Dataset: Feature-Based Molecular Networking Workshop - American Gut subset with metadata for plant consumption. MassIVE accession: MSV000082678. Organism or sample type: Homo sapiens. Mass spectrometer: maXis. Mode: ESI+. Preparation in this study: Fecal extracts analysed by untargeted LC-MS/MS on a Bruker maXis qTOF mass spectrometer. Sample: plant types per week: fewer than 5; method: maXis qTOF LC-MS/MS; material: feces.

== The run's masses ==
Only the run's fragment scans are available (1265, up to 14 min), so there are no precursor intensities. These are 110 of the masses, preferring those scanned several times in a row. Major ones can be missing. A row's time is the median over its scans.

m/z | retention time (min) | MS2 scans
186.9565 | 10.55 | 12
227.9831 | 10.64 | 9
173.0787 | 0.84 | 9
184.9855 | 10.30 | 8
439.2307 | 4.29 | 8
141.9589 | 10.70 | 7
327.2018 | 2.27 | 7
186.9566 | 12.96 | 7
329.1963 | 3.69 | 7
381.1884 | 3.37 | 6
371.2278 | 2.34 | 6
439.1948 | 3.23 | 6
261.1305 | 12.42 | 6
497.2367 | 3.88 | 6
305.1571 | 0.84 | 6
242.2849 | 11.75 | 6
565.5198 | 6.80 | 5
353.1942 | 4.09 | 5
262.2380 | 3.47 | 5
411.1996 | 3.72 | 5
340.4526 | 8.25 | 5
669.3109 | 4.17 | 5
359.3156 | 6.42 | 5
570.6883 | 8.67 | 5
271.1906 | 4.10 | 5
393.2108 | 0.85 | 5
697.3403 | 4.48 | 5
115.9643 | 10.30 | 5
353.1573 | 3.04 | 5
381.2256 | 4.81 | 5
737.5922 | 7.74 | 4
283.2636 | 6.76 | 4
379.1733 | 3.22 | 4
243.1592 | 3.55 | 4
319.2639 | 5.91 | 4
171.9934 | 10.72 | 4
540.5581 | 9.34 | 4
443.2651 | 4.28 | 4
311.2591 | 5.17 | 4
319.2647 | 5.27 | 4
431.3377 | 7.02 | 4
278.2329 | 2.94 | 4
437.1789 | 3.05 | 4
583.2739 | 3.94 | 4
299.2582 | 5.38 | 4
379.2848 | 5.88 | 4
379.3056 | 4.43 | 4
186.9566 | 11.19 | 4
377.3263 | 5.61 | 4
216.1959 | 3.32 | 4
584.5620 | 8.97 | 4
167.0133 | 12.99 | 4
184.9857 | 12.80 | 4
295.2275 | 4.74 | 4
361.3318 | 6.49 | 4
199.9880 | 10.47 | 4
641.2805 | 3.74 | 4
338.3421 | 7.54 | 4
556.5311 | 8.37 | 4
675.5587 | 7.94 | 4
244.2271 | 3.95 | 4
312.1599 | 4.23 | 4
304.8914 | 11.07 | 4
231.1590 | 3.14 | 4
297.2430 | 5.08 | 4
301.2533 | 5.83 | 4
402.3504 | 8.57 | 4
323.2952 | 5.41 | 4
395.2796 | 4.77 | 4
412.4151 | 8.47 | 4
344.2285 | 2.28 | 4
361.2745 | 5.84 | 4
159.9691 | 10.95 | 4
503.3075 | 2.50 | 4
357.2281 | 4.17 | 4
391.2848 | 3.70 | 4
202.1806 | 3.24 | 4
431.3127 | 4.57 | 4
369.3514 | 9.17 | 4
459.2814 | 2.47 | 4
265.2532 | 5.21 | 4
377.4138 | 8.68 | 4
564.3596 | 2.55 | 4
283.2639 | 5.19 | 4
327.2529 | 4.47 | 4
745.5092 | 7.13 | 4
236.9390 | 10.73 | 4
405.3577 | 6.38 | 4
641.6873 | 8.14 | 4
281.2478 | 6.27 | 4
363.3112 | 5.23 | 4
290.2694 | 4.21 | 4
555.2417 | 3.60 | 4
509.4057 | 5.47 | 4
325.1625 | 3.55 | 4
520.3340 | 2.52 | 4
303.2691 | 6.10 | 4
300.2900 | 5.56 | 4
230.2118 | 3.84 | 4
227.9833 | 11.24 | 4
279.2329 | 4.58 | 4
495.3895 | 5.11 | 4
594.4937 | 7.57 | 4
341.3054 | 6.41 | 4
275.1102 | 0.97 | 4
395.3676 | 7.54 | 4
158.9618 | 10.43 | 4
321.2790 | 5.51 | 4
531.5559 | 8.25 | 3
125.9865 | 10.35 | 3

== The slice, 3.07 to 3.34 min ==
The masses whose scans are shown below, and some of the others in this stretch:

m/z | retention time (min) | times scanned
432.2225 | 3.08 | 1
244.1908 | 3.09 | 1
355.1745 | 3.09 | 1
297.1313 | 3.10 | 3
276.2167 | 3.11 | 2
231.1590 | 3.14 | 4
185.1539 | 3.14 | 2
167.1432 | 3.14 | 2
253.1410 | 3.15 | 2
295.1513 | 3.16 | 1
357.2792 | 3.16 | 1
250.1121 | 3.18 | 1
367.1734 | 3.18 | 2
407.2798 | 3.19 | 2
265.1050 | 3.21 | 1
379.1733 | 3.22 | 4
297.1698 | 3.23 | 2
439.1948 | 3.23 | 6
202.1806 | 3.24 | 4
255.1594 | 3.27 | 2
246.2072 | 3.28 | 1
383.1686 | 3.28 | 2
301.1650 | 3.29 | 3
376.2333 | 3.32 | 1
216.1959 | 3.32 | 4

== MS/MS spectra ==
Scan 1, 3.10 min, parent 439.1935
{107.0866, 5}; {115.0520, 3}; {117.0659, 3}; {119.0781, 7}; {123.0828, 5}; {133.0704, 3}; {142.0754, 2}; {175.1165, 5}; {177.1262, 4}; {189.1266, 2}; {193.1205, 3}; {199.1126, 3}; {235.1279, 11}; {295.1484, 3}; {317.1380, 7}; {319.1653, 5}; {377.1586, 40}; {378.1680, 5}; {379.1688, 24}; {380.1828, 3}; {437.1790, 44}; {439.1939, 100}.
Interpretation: Best ion formula, uncertain: C20H32NaO9+. A better scan would help confirm this.

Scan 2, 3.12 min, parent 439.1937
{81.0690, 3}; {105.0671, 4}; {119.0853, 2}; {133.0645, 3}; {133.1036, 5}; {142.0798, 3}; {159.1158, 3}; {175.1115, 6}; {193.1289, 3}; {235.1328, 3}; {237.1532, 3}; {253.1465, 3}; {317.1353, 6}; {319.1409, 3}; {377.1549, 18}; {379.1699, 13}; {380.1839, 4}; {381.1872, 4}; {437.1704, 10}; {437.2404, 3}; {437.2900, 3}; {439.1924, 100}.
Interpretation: Best ion formula, uncertain: C23H29F2O6+. Confidence 0.58.
Structure candidates for C23H28F2O6 [M+H]+, most likely first:
- CC(F)(F)C(=O)OC1C2CC3C1OC(=O)C3C2C(=O)OC1(C)C2CC3CC(C2)CC1C3 0.38
- none of these 0.62
Peaks:
- 439.1924 = precursor
- 381.1872 = C21H27F2O4+
- 379.1699 = C21H25F2O4+
- 377.1549 = C21H23F2O4+
- 253.1465 = C11H22FO5+
- 235.1328 = C14H19O3+
- 175.1115 = C12H15O+
- 133.1036 = C7H14FO+
- 133.0645 = C9H9O+
- 119.0853 = C9H11+
- 81.0690 = C6H9+

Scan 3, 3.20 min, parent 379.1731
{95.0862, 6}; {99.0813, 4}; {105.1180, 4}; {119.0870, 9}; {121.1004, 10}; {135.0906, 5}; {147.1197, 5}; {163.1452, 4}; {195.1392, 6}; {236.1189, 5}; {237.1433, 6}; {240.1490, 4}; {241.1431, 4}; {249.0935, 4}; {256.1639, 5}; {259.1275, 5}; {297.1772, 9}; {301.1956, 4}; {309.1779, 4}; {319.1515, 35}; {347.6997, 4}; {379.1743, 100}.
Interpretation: Best ion formula, uncertain: C18H28NaO7+. Confidence 0.61.
Peaks:
- 379.1743 = precursor
- 319.1515 = C16H24NaO5+
- 249.0935 = C8H18NaO7+
- 240.1490 = C15H21NaO+•
- 195.1392 = C12H19O2+
- 121.1004 = C9H13+
- 119.0870 = C9H11+
- 99.0813 = C6H11O+
- 95.0862 = C7H11+

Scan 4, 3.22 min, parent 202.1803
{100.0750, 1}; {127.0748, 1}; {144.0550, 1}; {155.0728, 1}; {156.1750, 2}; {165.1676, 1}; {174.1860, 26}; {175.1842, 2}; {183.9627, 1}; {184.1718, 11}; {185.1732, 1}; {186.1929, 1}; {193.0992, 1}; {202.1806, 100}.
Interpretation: Ion C11H24NO2+, likely [M+H]+ of C11H23NO2; structure open. A better scan would help confirm this. Confidence 0.86.
Structure candidates for C11H23NO2 [M+H]+, most likely first:
- 11-aminoundecanoicacid, NCCCCCCCCCCC(=O)O 0.24
- none of these 0.76
Peaks:
- 202.1806 = precursor
- 174.1860 = C10H24NO+
- 156.1750 = C10H22N+

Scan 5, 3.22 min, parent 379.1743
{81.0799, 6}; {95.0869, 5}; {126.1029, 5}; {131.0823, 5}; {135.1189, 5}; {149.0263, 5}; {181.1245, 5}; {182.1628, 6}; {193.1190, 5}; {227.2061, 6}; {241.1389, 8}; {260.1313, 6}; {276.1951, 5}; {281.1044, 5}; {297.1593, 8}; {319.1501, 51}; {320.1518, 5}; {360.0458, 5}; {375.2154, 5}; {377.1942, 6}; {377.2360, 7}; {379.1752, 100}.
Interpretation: Best ion formula, uncertain: C18H28NaO7+. A better scan would help confirm this.

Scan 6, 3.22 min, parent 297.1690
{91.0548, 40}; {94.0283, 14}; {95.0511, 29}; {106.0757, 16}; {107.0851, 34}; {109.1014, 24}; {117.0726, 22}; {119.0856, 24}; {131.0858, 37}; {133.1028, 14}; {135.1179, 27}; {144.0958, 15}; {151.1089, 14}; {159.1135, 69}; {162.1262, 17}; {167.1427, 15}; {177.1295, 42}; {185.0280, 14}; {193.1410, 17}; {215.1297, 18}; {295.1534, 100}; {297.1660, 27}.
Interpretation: Best ion formula, uncertain: C16H25O5+.

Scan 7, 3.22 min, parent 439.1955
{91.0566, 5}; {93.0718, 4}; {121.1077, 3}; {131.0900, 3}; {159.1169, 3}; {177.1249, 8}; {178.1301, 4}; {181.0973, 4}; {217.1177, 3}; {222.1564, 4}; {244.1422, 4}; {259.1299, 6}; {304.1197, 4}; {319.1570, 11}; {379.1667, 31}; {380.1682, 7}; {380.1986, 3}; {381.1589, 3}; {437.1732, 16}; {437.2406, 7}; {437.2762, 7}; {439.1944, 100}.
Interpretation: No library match. No formula scored well. By mass alone: 159.1169 C12H15+.

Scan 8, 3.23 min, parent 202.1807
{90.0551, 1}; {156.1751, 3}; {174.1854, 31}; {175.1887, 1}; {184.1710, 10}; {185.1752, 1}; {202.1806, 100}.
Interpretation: Ion C11H24NO2+, likely [M+H]+ of C11H23NO2; structure open. Confidence 0.97.
Structure candidates for C11H23NO2 [M+H]+, most likely first:
- CCCCCCCCN(C=O)CCO (in silico) 0.18
- none of these 0.82
Peaks:
- 202.1806 = precursor
- 184.1710 = C11H22NO+
- 174.1854 = C10H24NO+
- 156.1751 = C10H22N+

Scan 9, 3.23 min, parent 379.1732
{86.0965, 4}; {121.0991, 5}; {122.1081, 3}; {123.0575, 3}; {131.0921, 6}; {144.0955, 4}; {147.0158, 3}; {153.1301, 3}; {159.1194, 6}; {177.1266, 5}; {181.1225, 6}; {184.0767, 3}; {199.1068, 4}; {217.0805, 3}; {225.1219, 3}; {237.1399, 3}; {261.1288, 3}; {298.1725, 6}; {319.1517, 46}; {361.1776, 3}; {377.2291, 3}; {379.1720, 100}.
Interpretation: Ion C18H28NaO7+, likely [M+Na]+ of C18H28O7; structure open. Confidence 0.91. Class: Carboxylic acids and derivatives. A better scan would help confirm this.
Peaks:
- 379.1720 = precursor
- 319.1517 = C16H24NaO5+
- 181.1225 = C11H17O2+

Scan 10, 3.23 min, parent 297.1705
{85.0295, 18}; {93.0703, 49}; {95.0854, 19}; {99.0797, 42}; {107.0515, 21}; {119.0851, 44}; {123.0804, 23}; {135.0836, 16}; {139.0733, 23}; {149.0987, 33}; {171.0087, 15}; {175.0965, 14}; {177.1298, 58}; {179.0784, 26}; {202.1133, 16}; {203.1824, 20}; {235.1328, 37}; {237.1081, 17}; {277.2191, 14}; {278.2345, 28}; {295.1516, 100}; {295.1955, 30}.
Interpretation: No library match. No formula scored well. By mass alone: 95.0854 C7H11+, 93.0703 C7H9+, 85.0295 C4H5O2+.

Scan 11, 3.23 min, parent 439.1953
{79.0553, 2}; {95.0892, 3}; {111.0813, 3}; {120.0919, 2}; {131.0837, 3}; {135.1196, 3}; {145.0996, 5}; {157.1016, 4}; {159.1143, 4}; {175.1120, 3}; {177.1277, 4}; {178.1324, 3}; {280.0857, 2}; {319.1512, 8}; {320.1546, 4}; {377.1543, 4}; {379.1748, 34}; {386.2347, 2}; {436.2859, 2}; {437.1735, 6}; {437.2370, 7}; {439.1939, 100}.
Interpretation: Best ion formula, uncertain: C20H32NaO9+. Confidence 0.57.
Peaks:
- 439.1939 = precursor
- 379.1748 = C18H28NaO7+
- 319.1512 = C16H24NaO5+
- 177.1277 = C12H17O+
- 175.1120 = C12H15O+
- 157.1016 = C12H13+
- 111.0813 = C7H11O+
- 79.0553 = C6H7+

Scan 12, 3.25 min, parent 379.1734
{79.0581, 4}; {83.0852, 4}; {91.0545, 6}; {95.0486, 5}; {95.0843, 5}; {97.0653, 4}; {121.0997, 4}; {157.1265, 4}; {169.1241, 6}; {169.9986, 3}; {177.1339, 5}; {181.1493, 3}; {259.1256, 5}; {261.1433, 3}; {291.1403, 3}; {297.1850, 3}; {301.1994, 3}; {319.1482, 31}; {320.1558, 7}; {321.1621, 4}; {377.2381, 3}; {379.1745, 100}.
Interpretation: Best ion formula, uncertain: C18H28NaO7+.

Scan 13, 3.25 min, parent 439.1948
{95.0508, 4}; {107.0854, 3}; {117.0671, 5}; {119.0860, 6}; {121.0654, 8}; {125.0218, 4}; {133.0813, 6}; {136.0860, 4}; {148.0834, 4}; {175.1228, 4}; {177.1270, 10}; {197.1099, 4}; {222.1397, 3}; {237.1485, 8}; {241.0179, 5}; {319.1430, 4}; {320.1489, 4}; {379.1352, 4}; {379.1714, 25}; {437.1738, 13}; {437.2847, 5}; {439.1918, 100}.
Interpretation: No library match. No formula scored well. By mass alone: 119.0860 C9H11+, 107.0854 C8H11+.

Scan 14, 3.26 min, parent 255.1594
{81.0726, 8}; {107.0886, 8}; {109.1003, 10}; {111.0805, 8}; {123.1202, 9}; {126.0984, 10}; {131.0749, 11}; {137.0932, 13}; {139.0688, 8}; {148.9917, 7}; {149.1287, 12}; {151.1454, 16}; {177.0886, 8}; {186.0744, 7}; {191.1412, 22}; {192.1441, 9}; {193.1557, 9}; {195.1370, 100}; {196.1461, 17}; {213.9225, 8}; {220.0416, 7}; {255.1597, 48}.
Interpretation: Best ion formula, uncertain: C14H23O4+.

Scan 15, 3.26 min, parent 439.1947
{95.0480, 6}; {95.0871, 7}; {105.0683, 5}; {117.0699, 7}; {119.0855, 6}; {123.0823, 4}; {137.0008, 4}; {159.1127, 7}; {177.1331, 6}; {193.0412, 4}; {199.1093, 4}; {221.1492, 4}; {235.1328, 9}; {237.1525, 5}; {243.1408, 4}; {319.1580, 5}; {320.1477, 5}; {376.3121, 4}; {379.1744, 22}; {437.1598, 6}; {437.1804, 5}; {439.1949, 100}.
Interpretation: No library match. No formula scored well. Mass differences fit C2H4O2 to 379.1744. By mass alone: 119.0855 C9H11+, 117.0699 C9H9+.

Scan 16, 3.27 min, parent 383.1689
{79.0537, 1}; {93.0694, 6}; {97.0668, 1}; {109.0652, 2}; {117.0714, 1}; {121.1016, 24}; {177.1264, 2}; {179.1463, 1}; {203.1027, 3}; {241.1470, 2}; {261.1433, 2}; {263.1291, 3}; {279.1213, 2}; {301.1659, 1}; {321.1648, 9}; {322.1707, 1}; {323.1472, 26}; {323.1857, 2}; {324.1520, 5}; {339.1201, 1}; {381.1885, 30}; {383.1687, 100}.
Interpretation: Ion C17H28NaO8+, likely [M+Na]+ of C17H28O8; structure open. Confidence 0.95.
Structure candidates for C17H28O8 [M+Na]+, most likely first:
- 4,6,8-triacetyloxynonan-2-yl acetate, CC(=O)OC(C)CC(CC(CC(C)OC(C)=O)OC(C)=O)OC(C)=O 0.25
- [5-acetyloxy-3,3-bis(2-acetyloxyethyl)pentyl] acetate, CC(=O)OCCC(CCOC(C)=O)(CCOC(C)=O)CCOC(C)=O 0.23
- [(2R,3R,4R,5S)-3,4,5-triacetyloxynonan-2-yl] acetate, CCCCC(OC(C)=O)C(OC(C)=O)C(OC(C)=O)C(C)OC(C)=O 0.08
- none of these 0.44
Peaks:
- 383.1687 = precursor
- 323.1472 = C15H24NaO6+
- 279.1213 = C13H20NaO5+
- 263.1291 = C15H19O4+
- 177.1264 = C10H18NaO+
- 121.1016 = C9H13+
- 117.0714 = C9H9+
- 109.0652 = C7H9O+
- 93.0694 = C7H9+
- 79.0537 = C6H7+

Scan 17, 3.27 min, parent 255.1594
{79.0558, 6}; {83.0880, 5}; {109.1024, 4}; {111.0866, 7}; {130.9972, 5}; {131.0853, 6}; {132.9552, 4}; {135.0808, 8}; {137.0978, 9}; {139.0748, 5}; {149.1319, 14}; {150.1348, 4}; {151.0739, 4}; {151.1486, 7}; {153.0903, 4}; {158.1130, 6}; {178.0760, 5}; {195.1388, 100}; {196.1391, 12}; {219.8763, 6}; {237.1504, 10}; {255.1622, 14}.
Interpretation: Ion C14H23O4+, likely [M+H]+ of C14H22O4; structure open. Confidence 0.79.
Peaks:
- 255.1622 = precursor
- 237.1504 = C14H21O3+
- 195.1388 = C12H19O2+
- 153.0903 = C9H13O2+
- 151.1486 = C11H19+
- 149.1319 = C11H17+
- 139.0748 = C8H11O2+
- 135.0808 = C9H11O+
- 131.0853 = C10H11+
- 109.1024 = C8H13+

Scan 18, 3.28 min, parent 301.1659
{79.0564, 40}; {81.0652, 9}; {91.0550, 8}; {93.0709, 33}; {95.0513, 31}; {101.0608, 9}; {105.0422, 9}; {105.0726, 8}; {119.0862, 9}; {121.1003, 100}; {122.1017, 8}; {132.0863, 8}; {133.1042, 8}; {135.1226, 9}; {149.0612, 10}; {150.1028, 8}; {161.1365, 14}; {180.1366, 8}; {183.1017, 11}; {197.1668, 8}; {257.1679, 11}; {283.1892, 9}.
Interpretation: Composition C15H25O6+; not identified further. A better scan would help confirm this.

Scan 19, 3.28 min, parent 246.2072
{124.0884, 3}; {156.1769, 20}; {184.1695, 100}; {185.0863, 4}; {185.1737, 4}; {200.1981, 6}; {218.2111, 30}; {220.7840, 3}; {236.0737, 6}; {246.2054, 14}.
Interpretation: Ion C13H28NO3+, likely [M+H]+ of C13H27NO3; structure open. Confidence 0.97.
Structure candidates for C13H27NO3 [M+H]+, most likely first:
- CCCCCCCCN(C=O)CCOCCO (in silico) 0.16
- none of these 0.84
Peaks:
- 246.2054 = precursor
- 218.2111 = C12H28NO2+
- 184.1695 = C11H22NO+

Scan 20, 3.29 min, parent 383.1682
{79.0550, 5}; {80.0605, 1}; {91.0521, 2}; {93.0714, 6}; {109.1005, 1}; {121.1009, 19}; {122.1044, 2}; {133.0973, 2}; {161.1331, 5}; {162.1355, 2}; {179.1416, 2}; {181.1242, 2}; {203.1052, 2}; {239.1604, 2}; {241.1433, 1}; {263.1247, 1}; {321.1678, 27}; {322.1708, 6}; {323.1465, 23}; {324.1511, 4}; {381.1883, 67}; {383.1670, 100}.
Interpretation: Ion C17H28NaO8+, likely [M+Na]+ of C17H28O8; structure open. Confidence 0.98.
Structure candidates for C17H28O8 [M+Na]+, most likely first:
- 4,6,8-triacetyloxynonan-2-yl acetate, CC(=O)OC(C)CC(CC(CC(C)OC(C)=O)OC(C)=O)OC(C)=O 0.25
- [5-acetyloxy-3,3-bis(2-acetyloxyethyl)pentyl] acetate, CC(=O)OCCC(CCOC(C)=O)(CCOC(C)=O)CCOC(C)=O 0.23
- [(2R,3R,4R,5S)-3,4,5-triacetyloxynonan-2-yl] acetate, CCCCC(OC(C)=O)C(OC(C)=O)C(OC(C)=O)C(C)OC(C)=O 0.08
- none of these 0.44
Peaks:
- 383.1670 = precursor
- 323.1465 = C15H24NaO6+
- 321.1678 = C16H26NaO5+
- 161.1331 = C12H17+
- 121.1009 = C9H13+
- 79.0550 = C6H7+

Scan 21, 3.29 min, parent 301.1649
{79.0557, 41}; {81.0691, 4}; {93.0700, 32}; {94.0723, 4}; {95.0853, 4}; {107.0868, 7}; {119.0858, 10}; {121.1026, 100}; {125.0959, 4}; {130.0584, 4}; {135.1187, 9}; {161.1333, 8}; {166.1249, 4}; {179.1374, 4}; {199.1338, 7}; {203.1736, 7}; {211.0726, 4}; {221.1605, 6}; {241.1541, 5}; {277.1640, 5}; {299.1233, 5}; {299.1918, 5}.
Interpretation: Ion C15H25O6+, likely [M+H]+ of C15H24O6; structure open. Confidence 0.82.
Peaks:
- 199.1338 = C11H19O3+
- 161.1333 = C12H17+
- 125.0959 = C8H13O+
- 121.1026 = C9H13+
- 119.0858 = C9H11+
- 107.0868 = C8H11+
- 95.0853 = C7H11+
- 93.0700 = C7H9+
- 81.0691 = C6H9+

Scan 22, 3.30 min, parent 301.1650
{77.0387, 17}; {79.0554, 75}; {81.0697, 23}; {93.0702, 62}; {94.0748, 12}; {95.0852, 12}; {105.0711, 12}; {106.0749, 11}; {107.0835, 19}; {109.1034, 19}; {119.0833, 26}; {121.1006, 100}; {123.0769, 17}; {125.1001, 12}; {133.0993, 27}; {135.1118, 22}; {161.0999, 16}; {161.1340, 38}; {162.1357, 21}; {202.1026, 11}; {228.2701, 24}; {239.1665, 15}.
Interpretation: Ion C15H25O6+, likely [M+H]+ of C15H24O6; structure open. Confidence 0.83.
Peaks:
- 239.1665 = C14H23O3+
- 161.1340 = C12H17+
- 121.1006 = C9H13+
- 105.0711 = C8H9+
- 95.0852 = C7H11+
- 93.0702 = C7H9+
- 81.0697 = C6H9+
- 79.0554 = C6H7+
- 77.0387 = C6H5+

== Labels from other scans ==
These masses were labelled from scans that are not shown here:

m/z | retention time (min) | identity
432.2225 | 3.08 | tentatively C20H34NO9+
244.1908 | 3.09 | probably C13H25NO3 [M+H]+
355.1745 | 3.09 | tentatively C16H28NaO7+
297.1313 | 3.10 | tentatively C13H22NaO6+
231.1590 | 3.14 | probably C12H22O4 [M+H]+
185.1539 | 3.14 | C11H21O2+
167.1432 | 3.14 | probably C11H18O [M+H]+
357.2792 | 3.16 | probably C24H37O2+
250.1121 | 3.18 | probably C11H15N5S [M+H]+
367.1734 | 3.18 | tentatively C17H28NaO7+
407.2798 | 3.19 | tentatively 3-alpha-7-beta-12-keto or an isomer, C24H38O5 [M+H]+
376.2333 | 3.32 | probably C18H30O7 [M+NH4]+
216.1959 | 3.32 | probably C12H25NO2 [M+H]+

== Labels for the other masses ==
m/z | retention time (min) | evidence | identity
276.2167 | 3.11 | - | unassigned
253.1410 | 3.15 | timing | probably [M+Na]+ of the molecule that gives 231.1590 (C12H22O4)
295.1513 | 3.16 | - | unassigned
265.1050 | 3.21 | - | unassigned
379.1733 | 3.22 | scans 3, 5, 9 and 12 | probably C18H28O7 [M+Na]+
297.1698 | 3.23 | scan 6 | tentatively C16H25O5+
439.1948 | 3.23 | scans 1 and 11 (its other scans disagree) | tentatively C20H32NaO9+
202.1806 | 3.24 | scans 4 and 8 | probably C11H23NO2 [M+H]+
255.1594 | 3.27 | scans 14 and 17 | probably C14H22O4 [M+H]+
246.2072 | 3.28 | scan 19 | probably C13H27NO3 [M+H]+
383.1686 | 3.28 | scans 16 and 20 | probably C17H28O8 [M+Na]+
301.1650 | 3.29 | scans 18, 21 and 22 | probably C15H24O6 [M+H]+

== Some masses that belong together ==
- At 3.14 min, 2 masses probably come from one molecule, C12H22O4: 231.1590 [M+H]+ and 253.1410 [M+Na]+.